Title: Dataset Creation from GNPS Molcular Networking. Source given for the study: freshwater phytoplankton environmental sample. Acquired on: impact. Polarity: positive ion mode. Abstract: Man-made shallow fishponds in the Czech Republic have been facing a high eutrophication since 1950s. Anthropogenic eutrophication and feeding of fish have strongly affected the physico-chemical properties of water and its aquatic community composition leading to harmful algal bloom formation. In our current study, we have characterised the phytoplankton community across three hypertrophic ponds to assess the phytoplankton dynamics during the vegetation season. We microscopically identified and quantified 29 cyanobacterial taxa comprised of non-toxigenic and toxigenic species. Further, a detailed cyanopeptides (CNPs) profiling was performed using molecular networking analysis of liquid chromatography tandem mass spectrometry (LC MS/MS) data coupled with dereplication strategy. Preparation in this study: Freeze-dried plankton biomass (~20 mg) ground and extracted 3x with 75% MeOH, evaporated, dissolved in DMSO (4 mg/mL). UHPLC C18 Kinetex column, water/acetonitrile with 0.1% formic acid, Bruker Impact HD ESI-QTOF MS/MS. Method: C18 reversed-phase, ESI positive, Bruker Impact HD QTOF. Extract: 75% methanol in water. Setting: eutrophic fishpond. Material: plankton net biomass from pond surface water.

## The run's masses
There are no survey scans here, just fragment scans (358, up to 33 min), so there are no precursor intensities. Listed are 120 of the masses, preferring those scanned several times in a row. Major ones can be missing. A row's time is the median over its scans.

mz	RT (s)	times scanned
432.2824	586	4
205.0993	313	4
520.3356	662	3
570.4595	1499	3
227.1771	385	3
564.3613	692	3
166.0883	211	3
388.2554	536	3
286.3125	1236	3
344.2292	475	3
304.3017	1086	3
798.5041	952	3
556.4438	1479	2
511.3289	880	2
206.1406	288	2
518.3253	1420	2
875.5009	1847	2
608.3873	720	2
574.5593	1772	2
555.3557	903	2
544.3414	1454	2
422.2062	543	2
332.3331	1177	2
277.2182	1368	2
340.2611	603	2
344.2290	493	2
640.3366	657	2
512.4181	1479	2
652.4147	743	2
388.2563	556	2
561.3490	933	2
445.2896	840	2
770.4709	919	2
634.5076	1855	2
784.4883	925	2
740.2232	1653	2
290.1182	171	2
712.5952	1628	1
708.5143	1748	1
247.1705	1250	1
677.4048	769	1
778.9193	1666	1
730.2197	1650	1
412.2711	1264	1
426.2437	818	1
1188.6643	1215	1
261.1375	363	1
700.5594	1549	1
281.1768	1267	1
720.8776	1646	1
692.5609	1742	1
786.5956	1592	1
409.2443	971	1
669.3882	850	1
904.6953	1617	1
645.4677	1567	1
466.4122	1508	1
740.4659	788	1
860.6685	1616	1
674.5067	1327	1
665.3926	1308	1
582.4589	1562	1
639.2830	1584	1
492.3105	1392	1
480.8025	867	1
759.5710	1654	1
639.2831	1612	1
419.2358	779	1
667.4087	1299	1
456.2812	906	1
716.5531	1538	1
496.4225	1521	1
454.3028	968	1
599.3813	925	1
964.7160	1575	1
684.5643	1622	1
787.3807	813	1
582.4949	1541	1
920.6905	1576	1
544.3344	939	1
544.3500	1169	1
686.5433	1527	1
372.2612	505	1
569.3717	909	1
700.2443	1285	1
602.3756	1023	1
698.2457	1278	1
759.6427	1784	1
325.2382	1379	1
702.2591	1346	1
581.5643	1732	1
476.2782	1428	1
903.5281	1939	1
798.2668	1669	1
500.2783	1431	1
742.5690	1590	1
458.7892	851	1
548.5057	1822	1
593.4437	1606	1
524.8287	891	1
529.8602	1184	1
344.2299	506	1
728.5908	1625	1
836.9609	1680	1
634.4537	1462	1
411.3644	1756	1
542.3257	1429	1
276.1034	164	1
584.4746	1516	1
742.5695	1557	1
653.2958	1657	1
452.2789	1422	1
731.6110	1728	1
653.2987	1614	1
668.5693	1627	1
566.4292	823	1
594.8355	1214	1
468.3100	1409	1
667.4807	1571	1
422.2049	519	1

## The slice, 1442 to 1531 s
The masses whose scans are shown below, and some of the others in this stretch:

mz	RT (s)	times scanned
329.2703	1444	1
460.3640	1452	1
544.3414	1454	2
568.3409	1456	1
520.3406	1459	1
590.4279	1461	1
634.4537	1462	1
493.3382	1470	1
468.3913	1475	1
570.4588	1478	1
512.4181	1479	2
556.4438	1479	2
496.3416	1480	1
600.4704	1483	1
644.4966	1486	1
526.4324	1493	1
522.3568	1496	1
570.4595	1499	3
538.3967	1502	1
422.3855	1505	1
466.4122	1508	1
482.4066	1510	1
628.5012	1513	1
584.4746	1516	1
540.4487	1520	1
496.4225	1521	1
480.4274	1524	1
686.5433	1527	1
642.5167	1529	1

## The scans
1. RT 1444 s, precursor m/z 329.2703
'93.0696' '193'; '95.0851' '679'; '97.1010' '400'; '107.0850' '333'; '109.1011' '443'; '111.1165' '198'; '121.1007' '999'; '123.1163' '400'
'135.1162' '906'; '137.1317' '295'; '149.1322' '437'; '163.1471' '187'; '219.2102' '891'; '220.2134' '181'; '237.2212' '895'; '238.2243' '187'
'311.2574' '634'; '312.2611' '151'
Ion C19H37O4+, likely [M+H]+ of C19H36O4; structure open. (p = 0.98). Class: Glycerolipids.
Peak assignments:
- m/z 93.0696 C7H9+
- m/z 95.0851 C7H11+
- m/z 97.1010 C7H13+
- m/z 107.0850 C8H11+
- m/z 109.1011 C8H13+
- m/z 111.1165 C8H15+
- m/z 121.1007 C9H13+
- m/z 123.1163 C9H15+
- m/z 135.1162 C10H15+
- m/z 137.1317 C10H17+
- m/z 149.1322 C11H17+
- m/z 163.1471 C12H19+
- m/z 219.2102 C16H27+
- m/z 237.2212 C16H29O+ (C3H8O3 lost)
- m/z 311.2574 C19H35O3+ (H2O lost)

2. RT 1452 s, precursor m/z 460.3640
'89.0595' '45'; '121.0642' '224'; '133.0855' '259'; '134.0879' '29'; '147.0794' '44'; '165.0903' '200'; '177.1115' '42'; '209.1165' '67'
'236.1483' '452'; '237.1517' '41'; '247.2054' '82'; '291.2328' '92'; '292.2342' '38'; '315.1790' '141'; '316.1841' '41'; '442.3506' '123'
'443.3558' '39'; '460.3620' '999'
Lipid: LDGTS 15:0 (C25H49NO6, [M+H]+).
Peak assignments:
- m/z 121.0642 C8H9O+
- m/z 147.0794 C10H11O+
- m/z 165.0903 C10H13O2+
- m/z 209.1165 C12H17O3+
- m/z 236.1483 C10H22NO5+
- m/z 247.2054 C17H27O+
- m/z 442.3506 C25H48NO5+ (H2O lost)
- m/z 460.3620 C25H50NO6+ (precursor)

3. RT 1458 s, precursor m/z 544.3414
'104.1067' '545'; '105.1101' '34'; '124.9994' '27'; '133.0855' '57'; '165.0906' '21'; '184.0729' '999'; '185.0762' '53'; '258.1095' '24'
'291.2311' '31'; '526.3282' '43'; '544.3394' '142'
Fragments are those of a lysophosphatidylcholine. Mass fits LPC 20:4, C28H50NO7P, as [M+H]+. Double-bond position and branching are not determined.
Peak assignments:
- m/z 104.1067 C5H14NO+
- m/z 184.0729 C5H15NO4P+
- m/z 526.3282 C28H49NO6P+ (H2O lost)
- m/z 544.3394 C28H51NO7P+ (precursor)

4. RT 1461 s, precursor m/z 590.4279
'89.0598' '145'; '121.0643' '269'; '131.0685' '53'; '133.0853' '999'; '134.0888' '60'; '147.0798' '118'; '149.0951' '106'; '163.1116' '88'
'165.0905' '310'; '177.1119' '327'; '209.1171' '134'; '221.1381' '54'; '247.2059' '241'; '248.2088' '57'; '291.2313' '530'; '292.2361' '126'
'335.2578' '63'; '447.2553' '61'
Tentatively CCCCCCCCCc1ccc(OCCOCCOCCOCCOCCOCCOCCOCCO)cc1 or a related isomer (C31H56O9, [M+NH4]+). (p = 0.52). Class: Benzene and substituted derivatives.
Ranked candidates for C31H56O9 [M+NH4]+:
- CCCCCCC(C)(C)c1ccc(OCCOCCOCCOCCOCCOCCOCCOCCO)cc1 (19%)
- CCCCCCCCCc1ccc(OCCOCCOCCOCCOCCOCCOCCOCCO)cc1 (19%)
- not listed (62%)
Peak assignments:
- m/z 121.0643 C8H9O+
- m/z 147.0798 C10H11O+
- m/z 149.0951 C10H13O+
- m/z 163.1116 C11H15O+
- m/z 165.0905 C10H13O2+
- m/z 209.1171 C12H17O3+
- m/z 247.2059 C17H27O+
- m/z 291.2313 C19H31O2+
- m/z 447.2553 C22H39O9+

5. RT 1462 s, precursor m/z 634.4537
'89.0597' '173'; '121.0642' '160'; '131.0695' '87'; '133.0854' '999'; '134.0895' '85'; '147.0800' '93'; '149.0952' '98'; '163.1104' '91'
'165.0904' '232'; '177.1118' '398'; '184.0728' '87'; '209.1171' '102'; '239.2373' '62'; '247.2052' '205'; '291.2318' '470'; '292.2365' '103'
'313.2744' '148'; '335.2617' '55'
Level 3: C33H60O10 | [M+NH4]+ | Nonoxynol-9 or isomer | c1cc(CCCCCCCCC)ccc1OCCOCCOCCOCCOCCOCCOCCOCCOCCO. Compound class: Phenol ethers.
Peak assignments:
- m/z 89.0597 C4H9O2+
- m/z 121.0642 C8H9O+
- m/z 131.0695 C6H11O3+
- m/z 147.0800 C10H11O+
- m/z 149.0952 C10H13O+
- m/z 163.1104 C11H15O+
- m/z 165.0904 C10H13O2+
- m/z 177.1118 C8H17O4+
- m/z 209.1171 C12H17O3+
- m/z 247.2052 C17H27O+
- m/z 291.2318 C19H31O2+

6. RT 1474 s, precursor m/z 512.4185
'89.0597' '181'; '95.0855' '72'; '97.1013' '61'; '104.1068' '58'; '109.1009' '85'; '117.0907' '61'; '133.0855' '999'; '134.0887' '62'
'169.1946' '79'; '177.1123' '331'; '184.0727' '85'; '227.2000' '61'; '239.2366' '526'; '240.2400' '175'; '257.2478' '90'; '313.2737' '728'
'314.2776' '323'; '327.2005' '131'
By mass alone: 169.1946 C12H25+, 109.1009 C8H13+, 104.1068 C5H14NO+, 97.1013 C7H13+, 95.0855 C7H11+, 89.0597 C4H9O2+.

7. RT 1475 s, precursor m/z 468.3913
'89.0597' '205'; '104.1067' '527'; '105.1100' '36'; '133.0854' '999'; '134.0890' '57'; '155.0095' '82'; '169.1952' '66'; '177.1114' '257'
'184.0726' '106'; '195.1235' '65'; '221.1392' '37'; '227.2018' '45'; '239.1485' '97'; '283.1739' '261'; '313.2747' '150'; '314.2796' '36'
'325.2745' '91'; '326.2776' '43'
Ion formula C24H54NO7+; adduct and structure open. (p = 1.00). Class: Organooxygen compounds.
Peak assignments:
- m/z 169.1952 C12H25+
- m/z 239.1485 C10H23O6+
- m/z 283.1739 C12H27O7+

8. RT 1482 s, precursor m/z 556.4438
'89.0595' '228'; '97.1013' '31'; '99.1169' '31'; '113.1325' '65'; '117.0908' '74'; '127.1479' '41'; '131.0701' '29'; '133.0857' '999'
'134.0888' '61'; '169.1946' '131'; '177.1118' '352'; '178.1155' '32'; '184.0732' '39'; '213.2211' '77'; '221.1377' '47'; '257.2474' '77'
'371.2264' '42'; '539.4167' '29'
Tentatively Octaethylene glycol monododecyl ether, CCCCCCCCCCCCOCCOCCOCCOCCOCCOCCOCCOCCO or a related isomer (C28H58O9, [M+NH4]+). (p = 0.68). Class: Organooxygen compounds.
Peak assignments:
- m/z 89.0595 C4H9O2+
- m/z 113.1325 C8H17+
- m/z 117.0908 C6H13O2+
- m/z 127.1479 C9H19+
- m/z 169.1946 C12H25+
- m/z 177.1118 C8H17O4+
- m/z 213.2211 C14H29O+
- m/z 221.1377 C10H21O5+
- m/z 257.2474 C16H33O2+
- m/z 371.2264 C16H35O9+

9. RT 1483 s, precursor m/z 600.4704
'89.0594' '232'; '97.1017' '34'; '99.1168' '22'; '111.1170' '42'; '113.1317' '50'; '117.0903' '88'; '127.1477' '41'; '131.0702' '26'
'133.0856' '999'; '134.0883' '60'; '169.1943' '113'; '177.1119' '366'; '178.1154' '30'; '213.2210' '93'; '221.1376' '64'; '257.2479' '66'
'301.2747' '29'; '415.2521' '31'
[M+NH4]+ of C30H62O10. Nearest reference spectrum Polidocanol, O(CCOCCOCCOCCO)CCOCCOCCOCCOCCOCCCCCCCCCCCC; the fit is partial, so an isomer is as likely. Branching and double-bond position are not determined by this spectrum. Class: Organic oxygen compounds / Organooxygen compounds.
Peak assignments:
- m/z 89.0594 C4H9O2+
- m/z 97.1017 C7H13+
- m/z 99.1168 C7H15+
- m/z 111.1170 C8H15+
- m/z 113.1317 C8H17+
- m/z 117.0903 C6H13O2+
- m/z 127.1477 C9H19+
- m/z 131.0702 C6H11O3+
- m/z 169.1943 C12H25+
- m/z 177.1119 C8H17O4+
- m/z 213.2210 C14H29O+
- m/z 221.1376 C10H21O5+
- m/z 257.2479 C16H33O2+
- m/z 301.2747 C18H37O3+
- m/z 415.2521 C18H39O10+

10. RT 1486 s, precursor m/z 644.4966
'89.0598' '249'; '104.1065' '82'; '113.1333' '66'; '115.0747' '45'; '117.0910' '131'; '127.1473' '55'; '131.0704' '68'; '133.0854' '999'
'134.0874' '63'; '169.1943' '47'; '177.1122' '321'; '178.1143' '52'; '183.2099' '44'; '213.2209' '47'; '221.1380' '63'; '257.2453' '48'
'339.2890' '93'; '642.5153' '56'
Tentatively CCCCCCCCCCCCOCCOCCOCCOCCOCCOCCOCCOCCOCCOCCO or a related isomer (C32H66O11, [M+NH4]+). (p = 0.66). Class: Organooxygen compounds.
Peak assignments:
- m/z 89.0598 C4H9O2+
- m/z 115.0747 C6H11O2+
- m/z 117.0910 C6H13O2+
- m/z 127.1473 C9H19+
- m/z 131.0704 C6H11O3+
- m/z 169.1943 C12H25+
- m/z 177.1122 C8H17O4+
- m/z 183.2099 C13H27+
- m/z 213.2209 C14H29O+
- m/z 221.1380 C10H21O5+
- m/z 257.2453 C16H33O2+
- m/z 339.2890 C21H39O3+

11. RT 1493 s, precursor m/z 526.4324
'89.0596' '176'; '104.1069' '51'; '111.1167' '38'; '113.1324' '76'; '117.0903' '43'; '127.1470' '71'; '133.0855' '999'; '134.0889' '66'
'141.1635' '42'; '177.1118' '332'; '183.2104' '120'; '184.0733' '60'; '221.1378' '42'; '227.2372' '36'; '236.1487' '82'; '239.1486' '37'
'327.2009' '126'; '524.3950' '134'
Ion C27H60NO8+, likely [M+NH4]+ of C27H56O8; structure open. (p = 0.91). Class: Organooxygen compounds.
Ranked candidates for C27H56O8 [M+NH4]+:
- CCCCCCCCCCCCCOCCOCCOCCOCCOCCOCCOCCO (17%)
- CCCCCCCCCCCC(C)OCCOCCOCCOCCOCCOCCOCCO (in silico) (9%)
- not listed (74%)
Peak assignments:
- m/z 113.1324 C8H17+
- m/z 117.0903 C6H13O2+
- m/z 127.1470 C9H19+
- m/z 141.1635 C10H21+
- m/z 183.2104 C13H27+
- m/z 236.1487 C10H22NO5+
- m/z 327.2009 C14H31O8+

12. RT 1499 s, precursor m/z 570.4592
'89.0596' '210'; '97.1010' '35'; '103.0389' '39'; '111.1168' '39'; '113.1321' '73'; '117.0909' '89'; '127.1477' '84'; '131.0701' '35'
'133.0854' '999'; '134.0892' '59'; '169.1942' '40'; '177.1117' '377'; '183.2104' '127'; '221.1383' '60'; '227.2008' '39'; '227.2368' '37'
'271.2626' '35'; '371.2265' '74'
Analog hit: Polidocanol | CCCCCCCCCCCCOCCOCCOCCOCCOCCOCCOCCOCCOCCO | [M+NH4]+ | delta -30.0106 | -CH2O. Formula C29H60O9, [M+NH4]+. Treat the relationship as a lead only.
Peak assignments:
- m/z 89.0596 C4H9O2+
- m/z 97.1010 C7H13+
- m/z 111.1168 C8H15+
- m/z 113.1321 C8H17+
- m/z 117.0909 C6H13O2+
- m/z 127.1477 C9H19+
- m/z 131.0701 C6H11O3+
- m/z 169.1942 C12H25+
- m/z 177.1117 C8H17O4+
- m/z 183.2104 C13H27+
- m/z 221.1383 C10H21O5+
- m/z 227.2368 C15H31O+
- m/z 271.2626 C17H35O2+
- m/z 371.2265 C16H35O9+

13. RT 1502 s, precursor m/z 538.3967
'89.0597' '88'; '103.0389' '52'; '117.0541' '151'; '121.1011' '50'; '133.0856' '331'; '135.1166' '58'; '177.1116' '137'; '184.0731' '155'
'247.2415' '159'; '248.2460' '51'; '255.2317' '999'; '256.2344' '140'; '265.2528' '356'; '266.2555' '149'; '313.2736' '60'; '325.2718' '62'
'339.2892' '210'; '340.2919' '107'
By mass alone: 135.1166 C10H15+, 121.1011 C9H13+, 117.0541 C5H9O3+, 103.0389 C4H7O3+, 89.0597 C4H9O2+.

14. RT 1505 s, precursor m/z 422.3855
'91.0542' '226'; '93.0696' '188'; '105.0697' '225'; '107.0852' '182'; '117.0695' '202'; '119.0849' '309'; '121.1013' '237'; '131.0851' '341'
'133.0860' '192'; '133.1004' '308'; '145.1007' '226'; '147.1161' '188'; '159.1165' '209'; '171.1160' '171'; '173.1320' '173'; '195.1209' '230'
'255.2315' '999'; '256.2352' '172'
Best ion formula, uncertain: C23H52NO5+. This spectrum alone may not be enough to confirm it. (p = 0.65).
Ranked candidates for C23H48O5 [M+NH4]+:
- 2-[2-[2-(2-pentadecoxyethoxy)ethoxy]ethoxy]ethanol, CCCCCCCCCCCCCCCOCCOCCOCCOCCO (31%)
- not listed (69%)
Peak assignments:
- m/z 91.0542 C7H7+
- m/z 93.0696 C7H9+
- m/z 105.0697 C8H9+
- m/z 107.0852 C8H11+
- m/z 117.0695 C9H9+
- m/z 119.0849 C9H11+
- m/z 121.1013 C9H13+
- m/z 131.0851 C10H11+
- m/z 145.1007 C11H13+
- m/z 147.1161 C11H15+
- m/z 159.1165 C12H15+
- m/z 173.1320 C13H17+

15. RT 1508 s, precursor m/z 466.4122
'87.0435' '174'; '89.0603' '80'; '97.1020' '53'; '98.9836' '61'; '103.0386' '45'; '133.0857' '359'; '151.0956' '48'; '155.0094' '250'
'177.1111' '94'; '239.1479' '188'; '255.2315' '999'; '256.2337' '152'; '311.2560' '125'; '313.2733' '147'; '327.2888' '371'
By mass alone: 97.1020 C7H13+, 89.0603 C4H9O2+, 87.0435 C4H7O2+.

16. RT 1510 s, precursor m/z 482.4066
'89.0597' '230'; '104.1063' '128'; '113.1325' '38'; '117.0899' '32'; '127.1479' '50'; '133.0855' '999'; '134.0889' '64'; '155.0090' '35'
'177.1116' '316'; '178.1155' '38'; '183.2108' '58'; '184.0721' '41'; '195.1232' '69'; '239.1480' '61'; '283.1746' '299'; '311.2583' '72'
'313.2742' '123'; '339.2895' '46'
Ion C25H56NO7+, likely [M+NH4]+ of C25H52O7; structure open. (p = 0.86).
Ranked candidates for C25H52O7 [M+NH4]+:
- CCCCCCCCCCCCCOCCOCCOCCOCCOCCOCCO (24%)
- CCCCCCCCCCCC(C)OCCOCCOCCOCCOCCOCCO (in silico) (8%)
- not listed (68%)
Peak assignments:
- m/z 127.1479 C9H19+
- m/z 183.2108 C13H27+
- m/z 195.1232 C8H19O5+
- m/z 239.1480 C10H23O6+
- m/z 283.1746 C12H27O7+

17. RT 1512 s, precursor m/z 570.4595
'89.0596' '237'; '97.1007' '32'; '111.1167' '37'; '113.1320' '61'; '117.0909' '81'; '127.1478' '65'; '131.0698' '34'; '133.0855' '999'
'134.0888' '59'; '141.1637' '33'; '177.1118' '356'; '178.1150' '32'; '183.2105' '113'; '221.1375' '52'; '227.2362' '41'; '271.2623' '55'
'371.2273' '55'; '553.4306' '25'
Level 3: related to the [M+NH4]+ ion of Polidocanol, CCCCCCCCCCCCOCCOCCOCCOCCOCCOCCOCCOCCOCCO, with -CH2O (-30.0106 Da). Formula C29H60O9, [M+NH4]+. The formula is firmer than the structure.
Peak assignments:
- m/z 89.0596 C4H9O2+
- m/z 97.1007 C7H13+
- m/z 111.1167 C8H15+
- m/z 113.1320 C8H17+
- m/z 117.0909 C6H13O2+
- m/z 127.1478 C9H19+
- m/z 131.0698 C6H11O3+
- m/z 177.1118 C8H17O4+
- m/z 183.2105 C13H27+
- m/z 221.1375 C10H21O5+
- m/z 227.2362 C15H31O+
- m/z 271.2623 C17H35O2+
- m/z 371.2273 C16H35O9+
- m/z 553.4306 C29H61O9+ (NH3 lost)

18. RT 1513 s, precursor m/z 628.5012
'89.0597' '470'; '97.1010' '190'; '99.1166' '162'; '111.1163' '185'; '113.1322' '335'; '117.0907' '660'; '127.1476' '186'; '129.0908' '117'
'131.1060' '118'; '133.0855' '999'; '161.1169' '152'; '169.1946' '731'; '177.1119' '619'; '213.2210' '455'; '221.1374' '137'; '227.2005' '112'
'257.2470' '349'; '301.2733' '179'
Ion C32H70NO10+, likely [M+NH4]+ of C32H66O10; structure open. (p = 0.99). Class: Organooxygen compounds.
Ranked candidates for C32H66O10 [M+NH4]+:
- CCCCCCCCCCCCOCCOCCOCCOCCOCCOCCOCCOCCOCCOCC (8%)
- CCCCCCCCCCCCOCCOCCOCCOCCOCCOCCOCCOCC(C)OCC(C)O (in silico) (6%)
- CCCCCCCCCCCCOCCOCCOCC(C)OCC(C)OCCOCCOCCOCCOCCO (in silico) (4%)
- not listed (82%)
Peak assignments:
- m/z 89.0597 C4H9O2+
- m/z 97.1010 C7H13+
- m/z 99.1166 C7H15+
- m/z 111.1163 C8H15+
- m/z 113.1322 C8H17+
- m/z 117.0907 C6H13O2+
- m/z 127.1476 C9H19+
- m/z 129.0908 C7H13O2+
- m/z 131.1060 C7H15O2+
- m/z 161.1169 C8H17O3+
- m/z 169.1946 C12H25+
- m/z 177.1119 C8H17O4+
- m/z 213.2210 C14H29O+
- m/z 221.1374 C10H21O5+
- m/z 227.2005 C14H27O2+
- m/z 257.2470 C16H33O2+
- m/z 301.2733 C18H37O3+

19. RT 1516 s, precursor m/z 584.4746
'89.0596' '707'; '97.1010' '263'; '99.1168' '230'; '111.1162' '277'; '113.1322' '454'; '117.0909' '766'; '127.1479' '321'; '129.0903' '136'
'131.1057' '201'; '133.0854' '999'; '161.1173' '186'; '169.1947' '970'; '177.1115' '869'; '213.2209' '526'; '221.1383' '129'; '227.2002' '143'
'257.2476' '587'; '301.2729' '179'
Tentatively CCCCCCCCCCCCCCOCCOCCOCCOCCOCCOCCOCCOCCO or a related isomer (C30H62O9, [M+NH4]+). (p = 0.50). Class: Organooxygen compounds.
Peak assignments:
- m/z 89.0596 C4H9O2+
- m/z 97.1010 C7H13+
- m/z 99.1168 C7H15+
- m/z 111.1162 C8H15+
- m/z 113.1322 C8H17+
- m/z 117.0909 C6H13O2+
- m/z 127.1479 C9H19+
- m/z 129.0903 C7H13O2+
- m/z 131.1057 C7H15O2+
- m/z 161.1173 C8H17O3+
- m/z 169.1947 C12H25+
- m/z 177.1115 C8H17O4+
- m/z 213.2209 C14H29O+
- m/z 221.1383 C10H21O5+
- m/z 227.2002 C14H27O2+
- m/z 257.2476 C16H33O2+
- m/z 301.2729 C18H37O3+

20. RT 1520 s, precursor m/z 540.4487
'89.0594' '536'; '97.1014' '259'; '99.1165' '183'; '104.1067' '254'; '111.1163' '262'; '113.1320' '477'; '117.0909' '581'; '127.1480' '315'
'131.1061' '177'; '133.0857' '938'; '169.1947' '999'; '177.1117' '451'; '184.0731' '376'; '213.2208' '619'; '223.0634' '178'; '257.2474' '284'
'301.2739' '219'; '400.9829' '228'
By mass alone: 169.1947 C12H25+, 127.1480 C9H19+, 113.1320 C8H17+, 111.1163 C8H15+, 104.1067 C5H14NO+, 99.1165 C7H15+, 97.1014 C7H13+, 89.0594 C4H9O2+.

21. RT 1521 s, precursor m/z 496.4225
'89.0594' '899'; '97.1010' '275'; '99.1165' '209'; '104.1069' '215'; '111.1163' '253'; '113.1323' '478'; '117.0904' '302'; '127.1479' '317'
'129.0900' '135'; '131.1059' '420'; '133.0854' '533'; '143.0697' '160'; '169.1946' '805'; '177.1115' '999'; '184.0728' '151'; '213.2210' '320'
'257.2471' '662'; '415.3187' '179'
Best ion formula, uncertain: C26H58NO7+. (p = 0.74). Class: Organooxygen compounds.
Peak assignments:
- m/z 97.1010 C7H13+
- m/z 99.1165 C7H15+
- m/z 111.1163 C8H15+
- m/z 113.1323 C8H17+
- m/z 117.0904 C6H13O2+
- m/z 127.1479 C9H19+
- m/z 129.0900 C7H13O2+
- m/z 131.1059 C7H15O2+
- m/z 143.0697 C7H11O3+
- m/z 169.1946 C12H25+
- m/z 213.2210 C14H29O+
- m/z 257.2471 C16H33O2+

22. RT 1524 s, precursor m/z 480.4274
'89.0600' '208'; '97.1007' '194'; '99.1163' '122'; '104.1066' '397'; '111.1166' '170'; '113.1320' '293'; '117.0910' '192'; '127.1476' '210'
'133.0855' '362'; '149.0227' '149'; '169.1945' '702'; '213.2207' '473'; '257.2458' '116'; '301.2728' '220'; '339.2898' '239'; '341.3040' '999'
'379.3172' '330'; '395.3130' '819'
By mass alone: 169.1945 C12H25+, 127.1476 C9H19+, 117.0910 C6H13O2+, 113.1320 C8H17+, 111.1166 C8H15+, 104.1066 C5H14NO+, 99.1163 C7H15+, 97.1007 C7H13+, 89.0600 C4H9O2+.

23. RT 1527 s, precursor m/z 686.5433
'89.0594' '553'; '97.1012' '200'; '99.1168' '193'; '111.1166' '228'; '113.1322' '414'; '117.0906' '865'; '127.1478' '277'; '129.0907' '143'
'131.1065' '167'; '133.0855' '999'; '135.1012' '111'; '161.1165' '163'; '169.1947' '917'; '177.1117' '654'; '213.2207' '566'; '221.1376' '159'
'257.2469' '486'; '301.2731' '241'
Tentatively CCCCCCCCCCCCCCCOCCOCCOCCOCCOCCOCCOCCOCCOCCOCCO or a related isomer (C35H72O11, [M+NH4]+). (p = 0.50). Class: Organooxygen compounds.
Peak assignments:
- m/z 89.0594 C4H9O2+
- m/z 97.1012 C7H13+
- m/z 99.1168 C7H15+
- m/z 111.1166 C8H15+
- m/z 113.1322 C8H17+
- m/z 117.0906 C6H13O2+
- m/z 127.1478 C9H19+
- m/z 129.0907 C7H13O2+
- m/z 131.1065 C7H15O2+
- m/z 135.1012 C6H15O3+
- m/z 161.1165 C8H17O3+
- m/z 169.1947 C12H25+
- m/z 177.1117 C8H17O4+
- m/z 213.2207 C14H29O+
- m/z 221.1376 C10H21O5+
- m/z 257.2469 C16H33O2+
- m/z 301.2731 C18H37O3+

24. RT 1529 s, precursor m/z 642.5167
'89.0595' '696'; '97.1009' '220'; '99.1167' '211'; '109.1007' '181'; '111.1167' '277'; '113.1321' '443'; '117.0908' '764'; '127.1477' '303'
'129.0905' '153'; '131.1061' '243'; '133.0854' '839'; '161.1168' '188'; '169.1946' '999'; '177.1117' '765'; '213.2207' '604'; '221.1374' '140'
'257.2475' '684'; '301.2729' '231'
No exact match. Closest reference: Polidocanol, CCCCCCCCCCCCOCCOCCOCCOCCOCCOCCOCCOCCOCCO ([M+NH4]+ 600.4681), shifted by +42.0470 (+C3H6). Likely C33H68O10, observed as [M+NH4]+. The scaffold is a hypothesis.
Peak assignments:
- m/z 89.0595 C4H9O2+
- m/z 97.1009 C7H13+
- m/z 99.1167 C7H15+
- m/z 111.1167 C8H15+
- m/z 113.1321 C8H17+
- m/z 117.0908 C6H13O2+
- m/z 127.1477 C9H19+
- m/z 129.0905 C7H13O2+
- m/z 131.1061 C7H15O2+
- m/z 161.1168 C8H17O3+
- m/z 169.1946 C12H25+
- m/z 177.1117 C8H17O4+
- m/z 213.2207 C14H29O+
- m/z 221.1374 C10H21O5+
- m/z 257.2475 C16H33O2+
- m/z 301.2729 C18H37O3+

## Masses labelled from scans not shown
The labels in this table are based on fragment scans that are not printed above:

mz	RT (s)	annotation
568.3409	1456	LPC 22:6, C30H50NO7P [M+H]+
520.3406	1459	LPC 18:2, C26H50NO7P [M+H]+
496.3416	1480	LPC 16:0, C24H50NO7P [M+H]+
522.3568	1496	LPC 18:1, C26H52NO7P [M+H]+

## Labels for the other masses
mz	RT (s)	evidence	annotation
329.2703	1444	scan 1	probably C19H36O4 [M+H]+
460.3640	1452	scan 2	LDGTS 15:0, C25H49NO6 [M+H]+
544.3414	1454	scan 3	LPC 20:4, C28H50NO7P [M+H]+
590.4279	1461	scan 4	tentatively CCCCCCCCCc1ccc(OCCOCCOCCOCCOCCOCCOCCOCCO)cc1 or an isomer, C31H56O9 [M+NH4]+, usually a lab contaminant
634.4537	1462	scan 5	tentatively Nonoxynol-9 or an isomer, C33H60O10 [M+NH4]+, usually a lab contaminant
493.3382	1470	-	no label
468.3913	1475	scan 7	C24H54NO7+, in a PEG-type series, so probably a contaminant
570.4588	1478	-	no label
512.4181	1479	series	likely a PEG-type polymer or detergent, in a series with steps of C2H4O
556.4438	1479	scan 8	tentatively Octaethylene glycol monododecyl ether or an isomer, C28H58O9 [M+NH4]+, usually a lab contaminant
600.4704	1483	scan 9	tentatively Polidocanol or an isomer, C30H62O10 [M+NH4]+, usually a lab contaminant
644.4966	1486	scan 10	tentatively CCCCCCCCCCCCOCCOCCOCCOCCOCCOCCOCCOCCOCCOCCO or an isomer, C32H66O11 [M+NH4]+, usually a lab contaminant
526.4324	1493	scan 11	probably C27H56O8 [M+NH4]+
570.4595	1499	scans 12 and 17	probably C29H60O9 [M+NH4]+
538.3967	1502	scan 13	no label
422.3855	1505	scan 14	tentatively C23H52NO5+
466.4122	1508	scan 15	no label
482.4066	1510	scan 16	probably C25H52O7 [M+NH4]+
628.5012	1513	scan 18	probably C32H66O10 [M+NH4]+
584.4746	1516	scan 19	tentatively CCCCCCCCCCCCCCOCCOCCOCCOCCOCCOCCOCCOCCO or an isomer, C30H62O9 [M+NH4]+, usually a lab contaminant
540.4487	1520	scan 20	no label
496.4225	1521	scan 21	tentatively C26H58NO7+
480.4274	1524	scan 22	no label
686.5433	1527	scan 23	tentatively CCCCCCCCCCCCCCCOCCOCCOCCOCCOCCOCCOCCOCCOCCOCCO or an isomer, C35H72O11 [M+NH4]+, usually a lab contaminant
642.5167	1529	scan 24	probably C33H68O10 [M+NH4]+